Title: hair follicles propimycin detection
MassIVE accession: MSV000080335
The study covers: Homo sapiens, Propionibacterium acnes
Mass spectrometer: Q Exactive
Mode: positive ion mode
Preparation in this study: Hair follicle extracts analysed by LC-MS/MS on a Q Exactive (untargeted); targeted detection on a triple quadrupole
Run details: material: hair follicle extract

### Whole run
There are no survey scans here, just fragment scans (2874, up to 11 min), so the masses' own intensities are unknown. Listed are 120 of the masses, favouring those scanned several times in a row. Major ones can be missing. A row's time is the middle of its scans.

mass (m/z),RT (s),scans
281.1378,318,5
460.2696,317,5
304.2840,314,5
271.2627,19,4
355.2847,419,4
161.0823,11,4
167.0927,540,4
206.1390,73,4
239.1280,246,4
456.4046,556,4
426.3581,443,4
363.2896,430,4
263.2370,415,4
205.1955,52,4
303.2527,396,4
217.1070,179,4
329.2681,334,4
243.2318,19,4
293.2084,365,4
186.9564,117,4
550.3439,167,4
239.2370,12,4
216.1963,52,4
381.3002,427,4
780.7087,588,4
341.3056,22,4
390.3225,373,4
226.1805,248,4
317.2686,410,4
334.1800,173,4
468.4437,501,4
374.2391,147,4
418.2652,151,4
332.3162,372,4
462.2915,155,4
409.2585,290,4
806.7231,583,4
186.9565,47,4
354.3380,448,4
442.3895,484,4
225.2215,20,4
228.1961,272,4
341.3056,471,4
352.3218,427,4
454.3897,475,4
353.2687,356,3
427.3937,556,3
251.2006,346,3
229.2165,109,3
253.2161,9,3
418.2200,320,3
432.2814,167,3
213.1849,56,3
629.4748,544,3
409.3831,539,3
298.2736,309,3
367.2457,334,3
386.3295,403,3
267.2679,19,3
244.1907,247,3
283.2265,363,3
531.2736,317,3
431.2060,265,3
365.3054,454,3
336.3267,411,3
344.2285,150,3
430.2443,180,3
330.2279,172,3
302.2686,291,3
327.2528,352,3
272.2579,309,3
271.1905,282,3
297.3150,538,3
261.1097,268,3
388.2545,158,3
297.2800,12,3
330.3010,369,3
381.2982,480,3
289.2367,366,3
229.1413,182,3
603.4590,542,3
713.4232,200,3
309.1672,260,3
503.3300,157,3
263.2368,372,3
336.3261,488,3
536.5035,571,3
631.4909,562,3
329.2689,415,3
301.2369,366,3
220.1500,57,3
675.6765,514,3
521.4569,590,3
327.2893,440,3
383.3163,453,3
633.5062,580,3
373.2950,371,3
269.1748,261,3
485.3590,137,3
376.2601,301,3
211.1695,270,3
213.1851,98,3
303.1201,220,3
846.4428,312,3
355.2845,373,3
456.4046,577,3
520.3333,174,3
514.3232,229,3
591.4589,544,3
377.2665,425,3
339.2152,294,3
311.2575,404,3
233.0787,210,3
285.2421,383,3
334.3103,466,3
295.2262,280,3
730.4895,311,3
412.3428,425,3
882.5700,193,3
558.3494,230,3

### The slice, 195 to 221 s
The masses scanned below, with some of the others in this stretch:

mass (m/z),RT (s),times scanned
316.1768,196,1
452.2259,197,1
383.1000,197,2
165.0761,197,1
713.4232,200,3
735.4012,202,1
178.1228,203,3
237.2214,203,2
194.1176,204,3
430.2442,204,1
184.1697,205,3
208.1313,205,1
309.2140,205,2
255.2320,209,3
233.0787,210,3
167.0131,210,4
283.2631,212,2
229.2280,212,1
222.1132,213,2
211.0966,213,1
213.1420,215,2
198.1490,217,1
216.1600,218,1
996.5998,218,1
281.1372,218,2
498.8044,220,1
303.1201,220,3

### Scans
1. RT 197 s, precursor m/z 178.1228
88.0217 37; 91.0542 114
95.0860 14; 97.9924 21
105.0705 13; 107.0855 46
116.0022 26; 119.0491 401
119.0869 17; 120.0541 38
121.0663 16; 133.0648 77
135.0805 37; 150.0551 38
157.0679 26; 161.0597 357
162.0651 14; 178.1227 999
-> Ion formula C11H16NO+; adduct and structure open.
Peak assignments: m/z 91.0542 C7H7+; m/z 107.0855 C8H11+; m/z 119.0491 C8H7O+; m/z 133.0648 C9H9O+; m/z 135.0805 C9H11O+; m/z 178.1227 precursor

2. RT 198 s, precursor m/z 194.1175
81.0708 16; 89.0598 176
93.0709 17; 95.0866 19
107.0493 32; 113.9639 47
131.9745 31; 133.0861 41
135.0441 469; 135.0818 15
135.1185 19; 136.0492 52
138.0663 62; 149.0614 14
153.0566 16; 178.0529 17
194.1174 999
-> Ion formula C11H16NO2+; adduct and structure open.
Peak assignments: m/z 95.0866 C7H11+; m/z 107.0493 C7H7O+; m/z 135.0441 C8H7O2+; m/z 194.1174 precursor

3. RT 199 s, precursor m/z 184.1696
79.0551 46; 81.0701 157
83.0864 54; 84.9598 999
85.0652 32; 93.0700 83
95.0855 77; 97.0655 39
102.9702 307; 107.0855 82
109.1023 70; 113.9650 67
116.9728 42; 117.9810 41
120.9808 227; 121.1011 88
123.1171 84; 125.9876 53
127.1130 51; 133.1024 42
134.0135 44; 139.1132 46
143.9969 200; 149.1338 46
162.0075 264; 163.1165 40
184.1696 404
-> Ion formula probably C11H22NO+. The call may need more than this one scan. Much of the strong signal is not assigned to this ion.

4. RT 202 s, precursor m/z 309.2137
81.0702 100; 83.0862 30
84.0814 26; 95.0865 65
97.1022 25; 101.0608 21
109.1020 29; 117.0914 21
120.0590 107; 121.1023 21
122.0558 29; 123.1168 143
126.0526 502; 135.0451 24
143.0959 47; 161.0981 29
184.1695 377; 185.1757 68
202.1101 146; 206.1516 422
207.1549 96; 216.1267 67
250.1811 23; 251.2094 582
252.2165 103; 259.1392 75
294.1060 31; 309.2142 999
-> [M+Na]+ of C15H30N2O3; best candidate, uncertain: carboxymethyl-dimethyl-[3-(octanoylamino)propyl]azanium, CCCCCCCC(=O)NCCC[N+](C)(C)CC(=O)[O-]. Likely class: Carboxylic acids and derivatives.
Peak assignments: m/z 81.0702 C6H9+; m/z 83.0862 C6H11+; m/z 84.0814 C5H10N+; m/z 95.0865 C7H11+; m/z 109.1020 C8H13+; m/z 126.0526 C4H9NNaO2+; m/z 135.0451 C8H7O2+; m/z 184.1695 C11H22NO+; m/z 206.1516 C11H21NNaO+; m/z 251.2094 C13H28N2NaO+; m/z 309.2142 precursor
Possible structures for C15H30N2O3 [M+Na]+ (probability): 67% carboxymethyl-dimethyl-[3-(octanoylamino)propyl]azanium, CCCCCCCC(=O)NCCC[N+](C)(C)CC(=O)[O-]; 33% not listed

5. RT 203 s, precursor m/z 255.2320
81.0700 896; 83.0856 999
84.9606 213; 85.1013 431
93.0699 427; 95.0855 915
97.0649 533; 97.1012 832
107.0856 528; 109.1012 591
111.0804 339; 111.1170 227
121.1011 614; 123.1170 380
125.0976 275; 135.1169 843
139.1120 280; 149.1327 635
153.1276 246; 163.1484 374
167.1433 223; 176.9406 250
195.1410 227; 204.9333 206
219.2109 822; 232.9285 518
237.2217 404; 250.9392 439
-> Ion formula C16H31O2+; adduct and structure open. Likely class: Fatty Acyls.
Peak assignments: m/z 81.0700 C6H9+; m/z 83.0856 C6H11+; m/z 85.1013 C6H13+; m/z 93.0699 C7H9+; m/z 95.0855 C7H11+; m/z 97.0649 C6H9O+; m/z 97.1012 C7H13+; m/z 107.0856 C8H11+; m/z 109.1012 C8H13+; m/z 111.0804 C7H11O+; m/z 111.1170 C8H15+; m/z 139.1120 C9H15O+; m/z 153.1276 C10H17O+; m/z 167.1433 C11H19O+; m/z 219.2109 C16H27+; m/z 237.2217 C16H29O+

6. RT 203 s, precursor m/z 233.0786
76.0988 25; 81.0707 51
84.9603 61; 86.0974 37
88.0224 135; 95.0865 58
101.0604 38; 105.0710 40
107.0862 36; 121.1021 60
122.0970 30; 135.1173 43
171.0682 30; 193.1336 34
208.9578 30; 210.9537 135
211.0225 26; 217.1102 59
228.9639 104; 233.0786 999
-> Low-mass fragments fit 107.0862 C8H11+, 101.0604 C5H9O2+, 95.0865 C7H11+, 81.0707 C6H9+.

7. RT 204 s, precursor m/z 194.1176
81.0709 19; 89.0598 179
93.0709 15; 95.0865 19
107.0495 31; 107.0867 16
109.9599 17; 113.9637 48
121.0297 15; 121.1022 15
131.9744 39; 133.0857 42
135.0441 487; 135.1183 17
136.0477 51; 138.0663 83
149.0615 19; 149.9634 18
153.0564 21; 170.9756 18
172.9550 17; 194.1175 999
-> Ion formula C11H16NO2+; adduct and structure open.
Peak assignments: m/z 107.0495 C7H7O+; m/z 135.0441 C8H7O2+; m/z 194.1175 precursor

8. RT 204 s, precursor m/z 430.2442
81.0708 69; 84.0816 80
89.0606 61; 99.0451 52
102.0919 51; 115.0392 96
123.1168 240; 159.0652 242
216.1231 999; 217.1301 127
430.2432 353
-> [M+H]+ of C21H35NO8, probably COC(=O)CCC(=O)OCCN1C(C)(C)CC(OC(=O)CCC(=O)OC)CC1(C)C. Likely class: Carboxylic acids and derivatives.
Peak assignments: m/z 81.0708 C6H9+; m/z 84.0816 C5H10N+ tetrahydropyridinium (piperidine type); m/z 89.0606 C4H9O2+ (*CCC(=O)OC); m/z 102.0919 C5H12NO+; m/z 115.0392 C5H7O3+ (*C(=O)CCC(=O)OC); m/z 159.0652 C7H11O4+ (*CCOC(=O)CCC(=O)OC); m/z 216.1231 C10H18NO4+; m/z 430.2432 precursor
Possible structures for C21H35NO8 [M+H]+ (probability): 78% COC(=O)CCC(=O)OCCN1C(C)(C)CC(OC(=O)CCC(=O)OC)CC1(C)C; 22% not listed

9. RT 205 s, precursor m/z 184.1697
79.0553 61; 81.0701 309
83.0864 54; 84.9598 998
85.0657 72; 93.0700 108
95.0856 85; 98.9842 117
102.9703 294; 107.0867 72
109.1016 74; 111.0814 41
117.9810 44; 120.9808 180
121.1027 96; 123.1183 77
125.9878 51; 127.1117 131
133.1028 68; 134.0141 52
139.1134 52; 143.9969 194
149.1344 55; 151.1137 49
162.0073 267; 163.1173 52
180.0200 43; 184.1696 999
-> Ion formula probably C11H22NO+. The call may need more than this one scan. Much of the strong signal is not assigned to this ion.

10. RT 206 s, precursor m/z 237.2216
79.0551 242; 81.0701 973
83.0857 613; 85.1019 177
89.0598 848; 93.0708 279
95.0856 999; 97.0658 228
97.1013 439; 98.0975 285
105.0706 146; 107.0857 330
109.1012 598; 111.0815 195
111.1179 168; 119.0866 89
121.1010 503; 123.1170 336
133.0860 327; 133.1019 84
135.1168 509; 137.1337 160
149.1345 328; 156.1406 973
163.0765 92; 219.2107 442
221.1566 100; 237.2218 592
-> Ion formula C16H29O+; adduct and structure open.
Peak assignments: m/z 79.0551 C6H7+; m/z 81.0701 C6H9+; m/z 83.0857 C6H11+; m/z 85.1019 C6H13+; m/z 93.0708 C7H9+; m/z 95.0856 C7H11+; m/z 97.0658 C6H9O+; m/z 97.1013 C7H13+; m/z 105.0706 C8H9+; m/z 107.0857 C8H11+; m/z 109.1012 C8H13+; m/z 219.2107 C16H27+; m/z 237.2218 precursor

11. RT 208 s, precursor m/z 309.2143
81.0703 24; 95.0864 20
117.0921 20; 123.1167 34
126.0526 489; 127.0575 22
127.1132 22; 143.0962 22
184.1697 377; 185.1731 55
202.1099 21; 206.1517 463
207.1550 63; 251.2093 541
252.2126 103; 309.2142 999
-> [M+Na]+ of C15H30N2O3, probably carboxymethyl-dimethyl-[3-(octanoylamino)propyl]azanium, CCCCCCCC(=O)NCCC[N+](C)(C)CC(=O)[O-]. Likely class: Carboxylic acids and derivatives.
Peak assignments: m/z 81.0703 C6H9+; m/z 126.0526 C4H9NNaO2+; m/z 184.1697 C11H22NO+ (*CCCNC(=O)CCCCCCC); m/z 206.1517 C11H21NNaO+; m/z 251.2093 C13H28N2NaO+ (*[N+](C)(C)CCCNC(=O)CCCCCCC); m/z 309.2142 precursor
Possible structures for C15H30N2O3 [M+Na]+ (probability): 70% carboxymethyl-dimethyl-[3-(octanoylamino)propyl]azanium, CCCCCCCC(=O)NCCC[N+](C)(C)CC(=O)[O-]; 30% not listed

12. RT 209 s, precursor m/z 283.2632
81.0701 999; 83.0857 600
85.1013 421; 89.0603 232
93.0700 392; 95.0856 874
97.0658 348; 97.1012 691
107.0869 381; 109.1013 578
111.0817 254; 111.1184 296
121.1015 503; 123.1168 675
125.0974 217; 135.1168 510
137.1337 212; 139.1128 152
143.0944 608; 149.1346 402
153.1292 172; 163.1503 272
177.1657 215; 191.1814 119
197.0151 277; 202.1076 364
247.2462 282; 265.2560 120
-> Ion formula C18H35O2+; adduct and structure open.
Peak assignments: m/z 81.0701 C6H9+; m/z 83.0857 C6H11+; m/z 85.1013 C6H13+; m/z 93.0700 C7H9+; m/z 95.0856 C7H11+; m/z 97.0658 C6H9O+; m/z 97.1012 C7H13+; m/z 109.1013 C8H13+

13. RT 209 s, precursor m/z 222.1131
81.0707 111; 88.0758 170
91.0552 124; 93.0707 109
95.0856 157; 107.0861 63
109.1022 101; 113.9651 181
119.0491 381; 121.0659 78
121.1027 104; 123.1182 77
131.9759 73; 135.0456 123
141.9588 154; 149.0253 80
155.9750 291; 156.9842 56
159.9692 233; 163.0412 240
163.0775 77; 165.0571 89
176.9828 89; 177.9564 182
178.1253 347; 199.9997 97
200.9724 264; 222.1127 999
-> Ion formula C12H16NO3+; adduct and structure open. A better scan would help confirm this.

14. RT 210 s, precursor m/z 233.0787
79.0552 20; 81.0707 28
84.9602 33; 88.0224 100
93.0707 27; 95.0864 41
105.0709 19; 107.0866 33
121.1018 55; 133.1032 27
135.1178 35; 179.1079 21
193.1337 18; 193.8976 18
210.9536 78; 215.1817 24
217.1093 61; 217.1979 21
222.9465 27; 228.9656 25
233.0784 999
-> Ion formula probably C11H14NaO4+. A better scan would help confirm this.

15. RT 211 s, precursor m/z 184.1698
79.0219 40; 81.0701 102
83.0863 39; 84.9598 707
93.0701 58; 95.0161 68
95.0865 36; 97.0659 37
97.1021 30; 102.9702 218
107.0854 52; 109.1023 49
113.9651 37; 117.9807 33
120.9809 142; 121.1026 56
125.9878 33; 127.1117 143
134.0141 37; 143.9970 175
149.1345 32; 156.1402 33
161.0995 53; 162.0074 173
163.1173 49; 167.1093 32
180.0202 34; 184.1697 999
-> Ion formula C11H22NO+; adduct and structure open. Possibly formed in the source. Much of the strong signal is not assigned to this ion.

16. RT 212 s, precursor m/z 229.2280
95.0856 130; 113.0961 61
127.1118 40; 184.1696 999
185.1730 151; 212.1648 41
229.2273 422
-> [M+H]+ of C13H28N2O, probably N-[3-(dimethylamino)propyl]octanamide, CCCCCCCC(=O)NCCCN(C)C. Likely class: Fatty Acyls.
Peak assignments: m/z 95.0856 C7H11+; m/z 113.0961 C7H13O+; m/z 127.1118 C8H15O+ (*C(=O)CCCCCCC); m/z 184.1696 C11H22NO+; m/z 229.2273 precursor
Possible structures for C13H28N2O [M+H]+ (probability): 77% N-[3-(dimethylamino)propyl]octanamide, CCCCCCCC(=O)NCCCN(C)C; 23% not listed

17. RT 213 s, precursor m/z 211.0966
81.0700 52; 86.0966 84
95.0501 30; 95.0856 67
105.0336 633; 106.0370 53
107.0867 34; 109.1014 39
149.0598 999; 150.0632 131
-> [M+H]+ of C11H14O4, probably 2-(2-Hydroxyethoxy)ethyl benzoate, O=C(OCCOCCO)c1ccccc1. Likely class: Benzene and substituted derivatives.
Peak assignments: m/z 81.0700 C6H9+; m/z 95.0856 C7H11+; m/z 105.0336 C7H5O+ benzoyl; m/z 149.0598 C9H9O2+ (*CCOC(=O)c1ccccc1)
Possible structures for C11H14O4 [M+H]+ (probability): 74% 2-(2-Hydroxyethoxy)ethyl benzoate, O=C(OCCOCCO)c1ccccc1; 26% not listed

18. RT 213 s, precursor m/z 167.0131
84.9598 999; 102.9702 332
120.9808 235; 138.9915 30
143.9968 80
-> Likely inorganic or metal-containing ion.

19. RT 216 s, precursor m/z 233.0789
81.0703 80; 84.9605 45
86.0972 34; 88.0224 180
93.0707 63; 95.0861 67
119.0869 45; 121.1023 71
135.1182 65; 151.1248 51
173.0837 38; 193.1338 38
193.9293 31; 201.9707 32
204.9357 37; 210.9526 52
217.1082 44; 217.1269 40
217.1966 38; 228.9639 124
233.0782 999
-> Comes out with scan 17, and together they fit one molecule, C11H14O4, as [M+H]+ there and [M+Na]+ here. Going by this scan only: Low-mass fragments fit 95.0861 C7H11+, 93.0707 C7H9+, 86.0972 C5H12N+, 81.0703 C6H9+.

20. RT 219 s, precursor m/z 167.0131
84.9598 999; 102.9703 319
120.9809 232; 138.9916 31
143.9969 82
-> Likely inorganic or metal-containing ion.

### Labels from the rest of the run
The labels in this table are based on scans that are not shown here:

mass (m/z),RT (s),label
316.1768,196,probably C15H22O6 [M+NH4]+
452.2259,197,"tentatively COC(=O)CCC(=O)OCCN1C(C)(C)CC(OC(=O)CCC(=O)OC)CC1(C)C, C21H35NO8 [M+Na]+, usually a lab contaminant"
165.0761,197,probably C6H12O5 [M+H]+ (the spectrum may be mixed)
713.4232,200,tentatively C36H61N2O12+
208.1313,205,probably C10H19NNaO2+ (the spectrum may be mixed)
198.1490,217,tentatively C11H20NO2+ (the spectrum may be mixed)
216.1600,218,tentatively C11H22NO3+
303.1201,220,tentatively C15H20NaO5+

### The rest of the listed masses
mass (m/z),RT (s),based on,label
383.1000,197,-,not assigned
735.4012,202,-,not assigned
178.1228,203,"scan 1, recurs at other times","C11H16NO+ (perhaps background, or a peak's tail)"
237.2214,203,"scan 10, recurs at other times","C16H29O+ (perhaps background, or a peak's tail)"
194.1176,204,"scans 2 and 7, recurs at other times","C11H16NO2+ (perhaps background, or a peak's tail)"
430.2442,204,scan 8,"likely COC(=O)CCC(=O)OCCN1C(C)(C)CC(OC(=O)CCC(=O)OC)CC1(C)C, C21H35NO8 [M+H]+, usually a lab contaminant"
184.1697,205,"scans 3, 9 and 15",tentatively C11H22NO+ (the spectrum may be mixed)
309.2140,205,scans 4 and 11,"likely carboxymethyl-dimethyl-[3-(octanoylamino)propyl]azanium, C15H30N2O3 [M+Na]+, usually a lab contaminant"
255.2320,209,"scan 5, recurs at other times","C16H31O2+ (perhaps background, or a peak's tail)"
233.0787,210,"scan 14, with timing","probably [M+Na]+ of the molecule that gives 211.0966 (likely 2-(2-Hydroxyethoxy)ethyl benzoate), usually a lab contaminant"
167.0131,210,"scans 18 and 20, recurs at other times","probably an inorganic or metal-containing ion (perhaps background, or a peak's tail)"
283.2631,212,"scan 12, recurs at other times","C18H35O2+ (perhaps background, or a peak's tail)"
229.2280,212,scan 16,"likely N-[3-(dimethylamino)propyl]octanamide, C13H28N2O [M+H]+, usually a lab contaminant"
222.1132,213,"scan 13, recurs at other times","probably C12H16NO3+ (perhaps background, or a peak's tail)"
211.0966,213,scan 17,"likely 2-(2-Hydroxyethoxy)ethyl benzoate, C11H14O4 [M+H]+, usually a lab contaminant"
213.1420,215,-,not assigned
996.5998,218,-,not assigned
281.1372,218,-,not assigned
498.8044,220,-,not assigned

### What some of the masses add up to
- At 213 s, 2 masses probably come from one molecule, likely 2-(2-Hydroxyethoxy)ethyl benzoate (C11H14O4), usually a lab contaminant: 211.0966 [M+H]+ and 233.0787 [M+Na]+.